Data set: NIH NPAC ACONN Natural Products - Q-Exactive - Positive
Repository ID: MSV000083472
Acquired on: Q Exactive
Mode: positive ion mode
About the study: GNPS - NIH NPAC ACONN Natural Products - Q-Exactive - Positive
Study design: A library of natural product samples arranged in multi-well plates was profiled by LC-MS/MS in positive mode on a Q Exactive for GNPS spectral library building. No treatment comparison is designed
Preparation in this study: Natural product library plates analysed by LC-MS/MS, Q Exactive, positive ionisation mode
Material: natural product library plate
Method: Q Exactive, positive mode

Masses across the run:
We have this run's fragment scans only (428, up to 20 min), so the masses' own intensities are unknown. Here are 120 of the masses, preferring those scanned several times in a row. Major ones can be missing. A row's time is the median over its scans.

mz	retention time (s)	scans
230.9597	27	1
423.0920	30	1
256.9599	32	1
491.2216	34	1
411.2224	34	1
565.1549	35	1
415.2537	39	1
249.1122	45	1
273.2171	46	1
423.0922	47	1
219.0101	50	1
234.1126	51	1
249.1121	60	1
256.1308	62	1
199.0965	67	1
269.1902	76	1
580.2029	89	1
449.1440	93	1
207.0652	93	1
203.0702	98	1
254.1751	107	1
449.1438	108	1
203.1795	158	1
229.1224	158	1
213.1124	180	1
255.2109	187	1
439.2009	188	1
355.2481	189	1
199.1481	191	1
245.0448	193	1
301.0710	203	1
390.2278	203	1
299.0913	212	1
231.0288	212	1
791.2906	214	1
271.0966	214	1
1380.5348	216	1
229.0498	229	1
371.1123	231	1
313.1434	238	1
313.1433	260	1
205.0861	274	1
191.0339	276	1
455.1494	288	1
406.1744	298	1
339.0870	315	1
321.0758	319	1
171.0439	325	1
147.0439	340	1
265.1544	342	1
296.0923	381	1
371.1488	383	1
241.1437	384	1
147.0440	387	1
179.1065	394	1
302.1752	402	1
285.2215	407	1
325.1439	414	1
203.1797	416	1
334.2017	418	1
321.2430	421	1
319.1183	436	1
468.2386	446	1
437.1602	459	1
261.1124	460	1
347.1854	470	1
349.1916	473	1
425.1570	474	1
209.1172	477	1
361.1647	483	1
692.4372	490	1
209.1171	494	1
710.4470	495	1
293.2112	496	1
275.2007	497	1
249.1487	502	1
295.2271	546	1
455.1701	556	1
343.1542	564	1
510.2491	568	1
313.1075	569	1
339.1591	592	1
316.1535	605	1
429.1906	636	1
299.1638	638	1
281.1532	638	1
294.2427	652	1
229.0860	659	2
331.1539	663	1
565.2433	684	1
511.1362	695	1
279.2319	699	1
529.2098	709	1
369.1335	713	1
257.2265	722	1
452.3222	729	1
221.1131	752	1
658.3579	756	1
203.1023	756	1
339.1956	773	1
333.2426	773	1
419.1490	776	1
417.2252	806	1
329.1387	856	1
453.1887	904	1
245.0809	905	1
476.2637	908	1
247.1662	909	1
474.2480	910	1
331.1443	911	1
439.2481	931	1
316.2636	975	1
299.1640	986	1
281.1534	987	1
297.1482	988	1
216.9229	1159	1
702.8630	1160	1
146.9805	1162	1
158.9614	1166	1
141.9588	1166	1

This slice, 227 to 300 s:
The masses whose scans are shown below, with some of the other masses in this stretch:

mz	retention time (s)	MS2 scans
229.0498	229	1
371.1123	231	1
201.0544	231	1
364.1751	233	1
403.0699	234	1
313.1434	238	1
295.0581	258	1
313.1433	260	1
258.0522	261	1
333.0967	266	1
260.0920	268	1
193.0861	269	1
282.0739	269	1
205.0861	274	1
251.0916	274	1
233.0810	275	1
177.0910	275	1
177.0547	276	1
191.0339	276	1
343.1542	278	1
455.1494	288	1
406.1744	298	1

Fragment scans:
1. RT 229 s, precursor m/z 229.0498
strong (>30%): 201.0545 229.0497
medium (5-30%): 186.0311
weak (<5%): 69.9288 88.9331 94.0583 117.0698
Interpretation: The ion is C13H9O4+. Confidence 0.98.
Peak formulas, by exact mass:
186.0311: C11H6O3+•
201.0545: C12H9O3+ loss of CO
229.0497: precursor

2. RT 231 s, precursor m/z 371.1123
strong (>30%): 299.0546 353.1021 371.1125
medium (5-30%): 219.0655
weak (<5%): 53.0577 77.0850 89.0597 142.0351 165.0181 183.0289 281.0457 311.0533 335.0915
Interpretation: The ion is C20H19O7+. Confidence 1.00.
Peak formulas, by exact mass:
165.0181: C8H5O4+
183.0289: C8H7O5+
219.0655: C12H11O4+
299.0546: C16H11O6+ loss of C4H8O
335.0915: C20H15O5+ loss of 2 H2O
353.1021: C20H17O6+ loss of H2O
371.1125: precursor

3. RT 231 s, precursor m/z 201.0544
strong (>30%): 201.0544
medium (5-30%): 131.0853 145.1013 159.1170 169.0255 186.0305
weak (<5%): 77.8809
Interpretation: The ion is C12H9O3+. May be an in-source fragment.

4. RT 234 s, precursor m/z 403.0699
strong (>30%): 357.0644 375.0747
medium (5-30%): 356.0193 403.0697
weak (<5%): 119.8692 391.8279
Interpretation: Precursor loses CO to 375.0747, CH2O2 to 357.0644. Ranked ion formulas (unconfirmed): C16H19O10S+ 0.47. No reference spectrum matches.

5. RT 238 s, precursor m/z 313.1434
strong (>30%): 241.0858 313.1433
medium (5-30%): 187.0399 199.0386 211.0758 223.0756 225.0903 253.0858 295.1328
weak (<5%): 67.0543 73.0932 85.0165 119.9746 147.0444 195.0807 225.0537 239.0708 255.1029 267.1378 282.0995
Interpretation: The ion is C19H21O4+. Confidence 1.00. Class: Coumarins and derivatives.
Peak formulas, by exact mass:
187.0399: C11H7O3+
199.0386: C12H7O3+
211.0758: C14H11O2+
223.0756: C15H11O2+ loss of C4H10O2
225.0903: C15H13O2+ loss of C4H8O2
241.0858: C15H13O3+ loss of C4H8O
253.0858: C16H13O3+ loss of C3H8O
295.1328: C19H19O3+ loss of H2O
313.1433: precursor

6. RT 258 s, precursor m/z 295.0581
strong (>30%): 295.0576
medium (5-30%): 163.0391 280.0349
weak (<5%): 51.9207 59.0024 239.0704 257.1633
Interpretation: Ion formula probably C15H12NaO5+. Confidence 0.72.
Peak formulas, by exact mass:
163.0391: C9H7O3+
280.0349: C14H9NaO5+•
295.0576: precursor

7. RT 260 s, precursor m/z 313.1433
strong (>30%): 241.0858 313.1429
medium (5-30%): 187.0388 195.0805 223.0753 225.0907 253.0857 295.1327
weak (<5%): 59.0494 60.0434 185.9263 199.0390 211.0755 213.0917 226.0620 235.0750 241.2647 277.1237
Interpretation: The ion is C19H21O4+. Confidence 1.00. Class: Coumarins and derivatives.
Peak formulas, by exact mass:
187.0388: C11H7O3+
195.0805: C14H11O+
199.0390: C12H7O3+
211.0755: C14H11O2+
223.0753: C15H11O2+ loss of C4H10O2
225.0907: C15H13O2+ loss of C4H8O2
235.0750: C16H11O2+
241.0858: C15H13O3+ loss of C4H8O
253.0857: C16H13O3+ loss of C3H8O
295.1327: C19H19O3+ loss of H2O
313.1429: precursor

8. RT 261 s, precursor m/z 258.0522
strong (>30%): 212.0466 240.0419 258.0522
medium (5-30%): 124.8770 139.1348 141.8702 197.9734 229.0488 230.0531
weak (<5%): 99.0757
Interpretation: Precursor loses H2O to 240.0419, CH2O2 to 212.0466. Ranked ion formulas (unconfirmed): C10H13NO5P+ 0.54. The first would be C10H12NO5P as [M+H]+. If C10H13NO5P+: fragments: 240.0419 C10H11NO4P+, 212.0466 C9H11NO3P+. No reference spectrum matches.

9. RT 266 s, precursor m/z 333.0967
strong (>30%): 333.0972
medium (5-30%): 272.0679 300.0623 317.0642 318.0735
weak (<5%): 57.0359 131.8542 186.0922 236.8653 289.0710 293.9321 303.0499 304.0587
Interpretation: Ion formula probably C17H17O7+. Confidence 0.66.
Peak formulas, by exact mass:
272.0679: C15H12O5+•
289.0710: C15H13O6+ loss of C2H4O
300.0623: C16H12O6+•
303.0499: C15H11O7+ loss of C2H6
304.0587: C15H12O7+•
318.0735: C16H14O7+•
333.0972: precursor
Structure candidates for C17H16O7 [M+H]+, most likely first:
17% 1-hydroxy-2,3,4,8-tetramethoxyxanthen-9-one, COc1c(OC)c(O)c2c(=O)c3c(OC)cccc3oc2c1OC
14% COc1cc2c(=O)c3c(OC)c(OC)c(OC)cc3oc2cc1O
8% 1-Hydroxy-2,3,4,7-tetramethoxyxanthone, COc1ccc2oc3c(OC)c(OC)c(OC)c(O)c3c(=O)c2c1
5% 2-hydroxy-1,3,4,7-tetramethoxyxanthen-9-one, COc1ccc2oc3c(OC)c(OC)c(O)c(OC)c3c(=O)c2c1
4% 5-hydroxy-1,3,6,7-tetramethoxyxanthen-9-one, COc1cc(OC)c2c(=O)c3cc(OC)c(OC)c(O)c3oc2c1
52% something else

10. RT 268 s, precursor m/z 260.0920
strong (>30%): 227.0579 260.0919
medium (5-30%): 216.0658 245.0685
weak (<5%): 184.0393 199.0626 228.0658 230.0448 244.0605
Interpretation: [M+H]+, C14H13NO4, COc1ccc2c(OC)c3ccoc3nc2c1OC, Skimmianine [level 2]. Class: Organoheterocyclic compounds / Quinolines and derivatives.
Peak formulas, by exact mass:
216.0658: C12H10NO3+ loss of C2H4O
227.0579: C13H9NO3+•
230.0448: C12H8NO4+ loss of C2H6
244.0605: C13H10NO4+ loss of CH4
245.0685: C13H11NO4+•
260.0919: precursor

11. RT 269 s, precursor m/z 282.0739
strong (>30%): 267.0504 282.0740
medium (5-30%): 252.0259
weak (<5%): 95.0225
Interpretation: Comes out with scan 10, and together they fit one molecule, C14H13NO4, as [M+H]+ there and [M+Na]+ here. So this ion is probably C14H13NNaO4+.
Peak formulas, by exact mass:
252.0259: C12H7NNaO4+ loss of C2H6
267.0504: C13H10NNaO4+•
282.0740: precursor
Structure candidates for C14H13NO4 [M+Na]+, most likely first:
44% Skimmianine, COc1ccc2c(OC)c3ccoc3nc2c1OC
56% something else

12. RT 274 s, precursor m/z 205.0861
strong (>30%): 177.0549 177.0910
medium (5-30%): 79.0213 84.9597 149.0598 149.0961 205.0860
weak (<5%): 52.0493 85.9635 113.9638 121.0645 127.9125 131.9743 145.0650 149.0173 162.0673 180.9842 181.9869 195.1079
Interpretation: Likely formula C12H12O3 ([M+H]+, ion C12H13O3+). Confidence 0.74.
Peak formulas, by exact mass:
149.0598: C9H9O2+ loss of C3H4O
149.0961: C10H13O+ loss of C2O2
177.0549: C10H9O3+ loss of C2H4
177.0910: C11H13O2+ loss of CO
205.0860: precursor
Structure candidates, most likely first:
10% 4-(4-ethoxyphenyl)-4-oxobutanoic acid, CCOc1ccc(C(=O)CCC(=O)O)cc1 as [M+H-H2O]+
3% O=COc1ccc(O)c2c1C1CCC2C1 as [M+H]+
87% something else

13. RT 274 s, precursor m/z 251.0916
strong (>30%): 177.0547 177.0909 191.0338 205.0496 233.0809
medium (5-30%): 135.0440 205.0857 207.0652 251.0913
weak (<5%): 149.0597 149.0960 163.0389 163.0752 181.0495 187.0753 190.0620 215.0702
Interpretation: Likely formula C13H14O5 ([M+H]+, ion C13H15O5+). Confidence 0.97. Class: Isocoumarins and derivatives.
Peak formulas, by exact mass:
135.0440: C8H7O2+
177.0547: C10H9O3+ loss of C3H6O2
177.0909: C11H13O2+ loss of C2H2O3
191.0338: C10H7O4+ loss of C3H8O
205.0496: C11H9O4+ loss of C2H6O
205.0857: C12H13O3+ loss of CH2O2
207.0652: C11H11O4+ loss of C2H4O
215.0702: C13H11O3+ loss of 2 H2O
233.0809: C13H13O4+ loss of H2O
251.0913: precursor
Structure candidates for C13H14O5 [M+H]+, most likely first:
15% COc1cc(O)c2c(=O)oc(CC(C)O)cc2c1
85% something else

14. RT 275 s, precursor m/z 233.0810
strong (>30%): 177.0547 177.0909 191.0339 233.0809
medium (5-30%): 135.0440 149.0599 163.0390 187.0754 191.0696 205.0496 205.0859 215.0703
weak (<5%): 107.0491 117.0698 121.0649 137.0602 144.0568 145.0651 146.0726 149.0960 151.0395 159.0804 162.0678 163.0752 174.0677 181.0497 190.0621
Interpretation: Appears at about the same time as scan 13, and the two masses fit one molecule, C13H14O5, as [M+H]+ there and [M+H-H2O]+ here. So this ion is probably C13H13O4+.
Peak formulas, by exact mass:
135.0440: C8H7O2+ loss of C5H6O2
149.0599: C9H9O2+ loss of C4H4O2
149.0960: C10H13O+ loss of C3O3
163.0390: C9H7O3+ loss of C4H6O
177.0547: C10H9O3+ loss of C3H4O
177.0909: C11H13O2+ loss of C2O2
187.0754: C12H11O2+ loss of CH2O2
191.0339: C10H7O4+ loss of C3H6
191.0696: C11H11O3+ loss of C2H2O
205.0496: C11H9O4+ loss of C2H4
205.0859: C12H13O3+ loss of CO
215.0703: C13H11O3+ loss of H2O
233.0809: precursor

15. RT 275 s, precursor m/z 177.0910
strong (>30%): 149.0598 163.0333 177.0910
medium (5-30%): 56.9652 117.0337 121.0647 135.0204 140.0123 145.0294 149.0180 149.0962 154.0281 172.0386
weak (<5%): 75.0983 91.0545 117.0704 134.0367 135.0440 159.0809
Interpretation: Likely formula C11H12O2 ([M+H]+, ion C11H13O2+).

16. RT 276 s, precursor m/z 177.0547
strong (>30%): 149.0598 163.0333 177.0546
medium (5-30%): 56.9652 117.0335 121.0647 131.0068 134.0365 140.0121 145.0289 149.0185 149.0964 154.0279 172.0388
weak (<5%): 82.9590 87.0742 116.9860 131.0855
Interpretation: Likely formula C10H8O3 ([M+H]+, ion C10H9O3+).

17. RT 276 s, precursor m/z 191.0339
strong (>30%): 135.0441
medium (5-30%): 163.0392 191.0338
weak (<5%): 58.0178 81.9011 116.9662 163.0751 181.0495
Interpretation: The ion is C10H7O4+. Confidence 0.98.
Peak formulas, by exact mass:
135.0441: C8H7O2+ loss of C2O2
163.0392: C9H7O3+ loss of CO
191.0338: precursor

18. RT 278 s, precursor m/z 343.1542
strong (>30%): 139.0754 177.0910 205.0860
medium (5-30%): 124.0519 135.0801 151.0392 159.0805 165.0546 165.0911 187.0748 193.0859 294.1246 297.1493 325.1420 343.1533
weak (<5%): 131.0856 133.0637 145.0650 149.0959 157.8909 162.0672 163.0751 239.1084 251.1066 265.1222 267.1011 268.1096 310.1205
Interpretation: Likely formula C20H22O5 ([M+H]+, ion C20H23O5+). Confidence 0.82. Class: Stilbenes.
Peak formulas, by exact mass:
124.0519: C7H8O2+•
135.0801: C9H11O+
139.0754: C8H11O2+
151.0392: C8H7O3+
159.0805: C11H11O+
165.0546: C9H9O3+
165.0911: C10H13O2+
177.0910: C11H13O2+
187.0748: C12H11O2+
193.0859: C11H13O3+
205.0860: C12H13O3+
297.1493: C19H21O3+ loss of CH2O2
343.1533: precursor

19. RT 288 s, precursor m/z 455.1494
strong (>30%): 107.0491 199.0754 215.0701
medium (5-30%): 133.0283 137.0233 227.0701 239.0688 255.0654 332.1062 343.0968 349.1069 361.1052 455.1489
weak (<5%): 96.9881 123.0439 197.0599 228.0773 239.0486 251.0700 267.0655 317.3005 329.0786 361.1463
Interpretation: C28H22O6, seen as [M+H]+. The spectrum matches epsilon-viniferin, Oc1ccc(C=Cc2cc(O)cc3c2C(c2cc(O)cc(O)c2)C(c2ccc(O)cc2)O3)cc1 (MSI level 2). (2-arylbenzofuran flavonoids).
Peak formulas, by exact mass:
107.0491: C7H7O+
123.0439: C7H7O2+
137.0233: C7H5O3+
199.0754: C13H11O2+
215.0701: C13H11O3+
227.0701: C14H11O3+
251.0700: C16H11O3+
255.0654: C15H11O4+
267.0655: C16H11O4+
343.0968: C22H15O4+
349.1069: C21H17O5+
455.1489: precursor

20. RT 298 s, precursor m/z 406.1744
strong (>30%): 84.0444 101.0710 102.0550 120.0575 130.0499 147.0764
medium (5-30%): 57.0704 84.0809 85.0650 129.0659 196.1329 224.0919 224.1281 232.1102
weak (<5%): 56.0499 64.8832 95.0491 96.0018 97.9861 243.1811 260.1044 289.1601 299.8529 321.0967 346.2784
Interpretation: Fragments with one fitting formula: 147.0764 C5H11N2O3+, 130.0499 C5H8NO3+, 129.0659 C5H9N2O2+, 102.0550 C4H8NO2+, 101.0710 C4H9N2O+, 85.0650 C5H9O+, 84.0809 C5H10N+, 84.0444 C4H6NO+. Formula: undetermined. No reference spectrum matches.

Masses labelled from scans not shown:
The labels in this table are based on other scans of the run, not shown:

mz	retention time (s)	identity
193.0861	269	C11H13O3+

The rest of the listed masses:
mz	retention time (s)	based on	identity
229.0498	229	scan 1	C13H9O4+
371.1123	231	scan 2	C20H19O7+
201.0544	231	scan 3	probably C12H9O3+
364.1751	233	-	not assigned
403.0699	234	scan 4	not assigned
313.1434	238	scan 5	C19H21O4+
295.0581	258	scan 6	tentatively C15H12NaO5+
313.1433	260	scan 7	C19H21O4+
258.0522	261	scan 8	not assigned
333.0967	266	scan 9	tentatively C17H17O7+
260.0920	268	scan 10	putatively Skimmianine, C14H13NO4 [M+H]+
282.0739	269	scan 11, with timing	probably [M+Na]+ of the molecule that gives 260.0920 (putatively Skimmianine)
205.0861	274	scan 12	probably C12H12O3 [M+H]+
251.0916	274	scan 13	probably C13H14O5 [M+H]+
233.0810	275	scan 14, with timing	probably [M+H-H2O]+ of the molecule that gives 251.0916 (C13H14O5)
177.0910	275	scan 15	probably C11H12O2 [M+H]+
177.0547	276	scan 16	probably C10H8O3 [M+H]+
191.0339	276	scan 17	C10H7O4+
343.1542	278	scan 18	probably C20H22O5 [M+H]+
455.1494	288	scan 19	putatively epsilon-viniferin, C28H22O6 [M+H]+
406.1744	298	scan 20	not assigned

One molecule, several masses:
- At 268 s, 2 masses probably come from one molecule, putatively Skimmianine (C14H13NO4): 260.0920 [M+H]+ and 282.0739 [M+Na]+.
- At 274 s, 2 masses probably come from one molecule, C13H14O5: 251.0916 [M+H]+ and 233.0810 [M+H-H2O]+.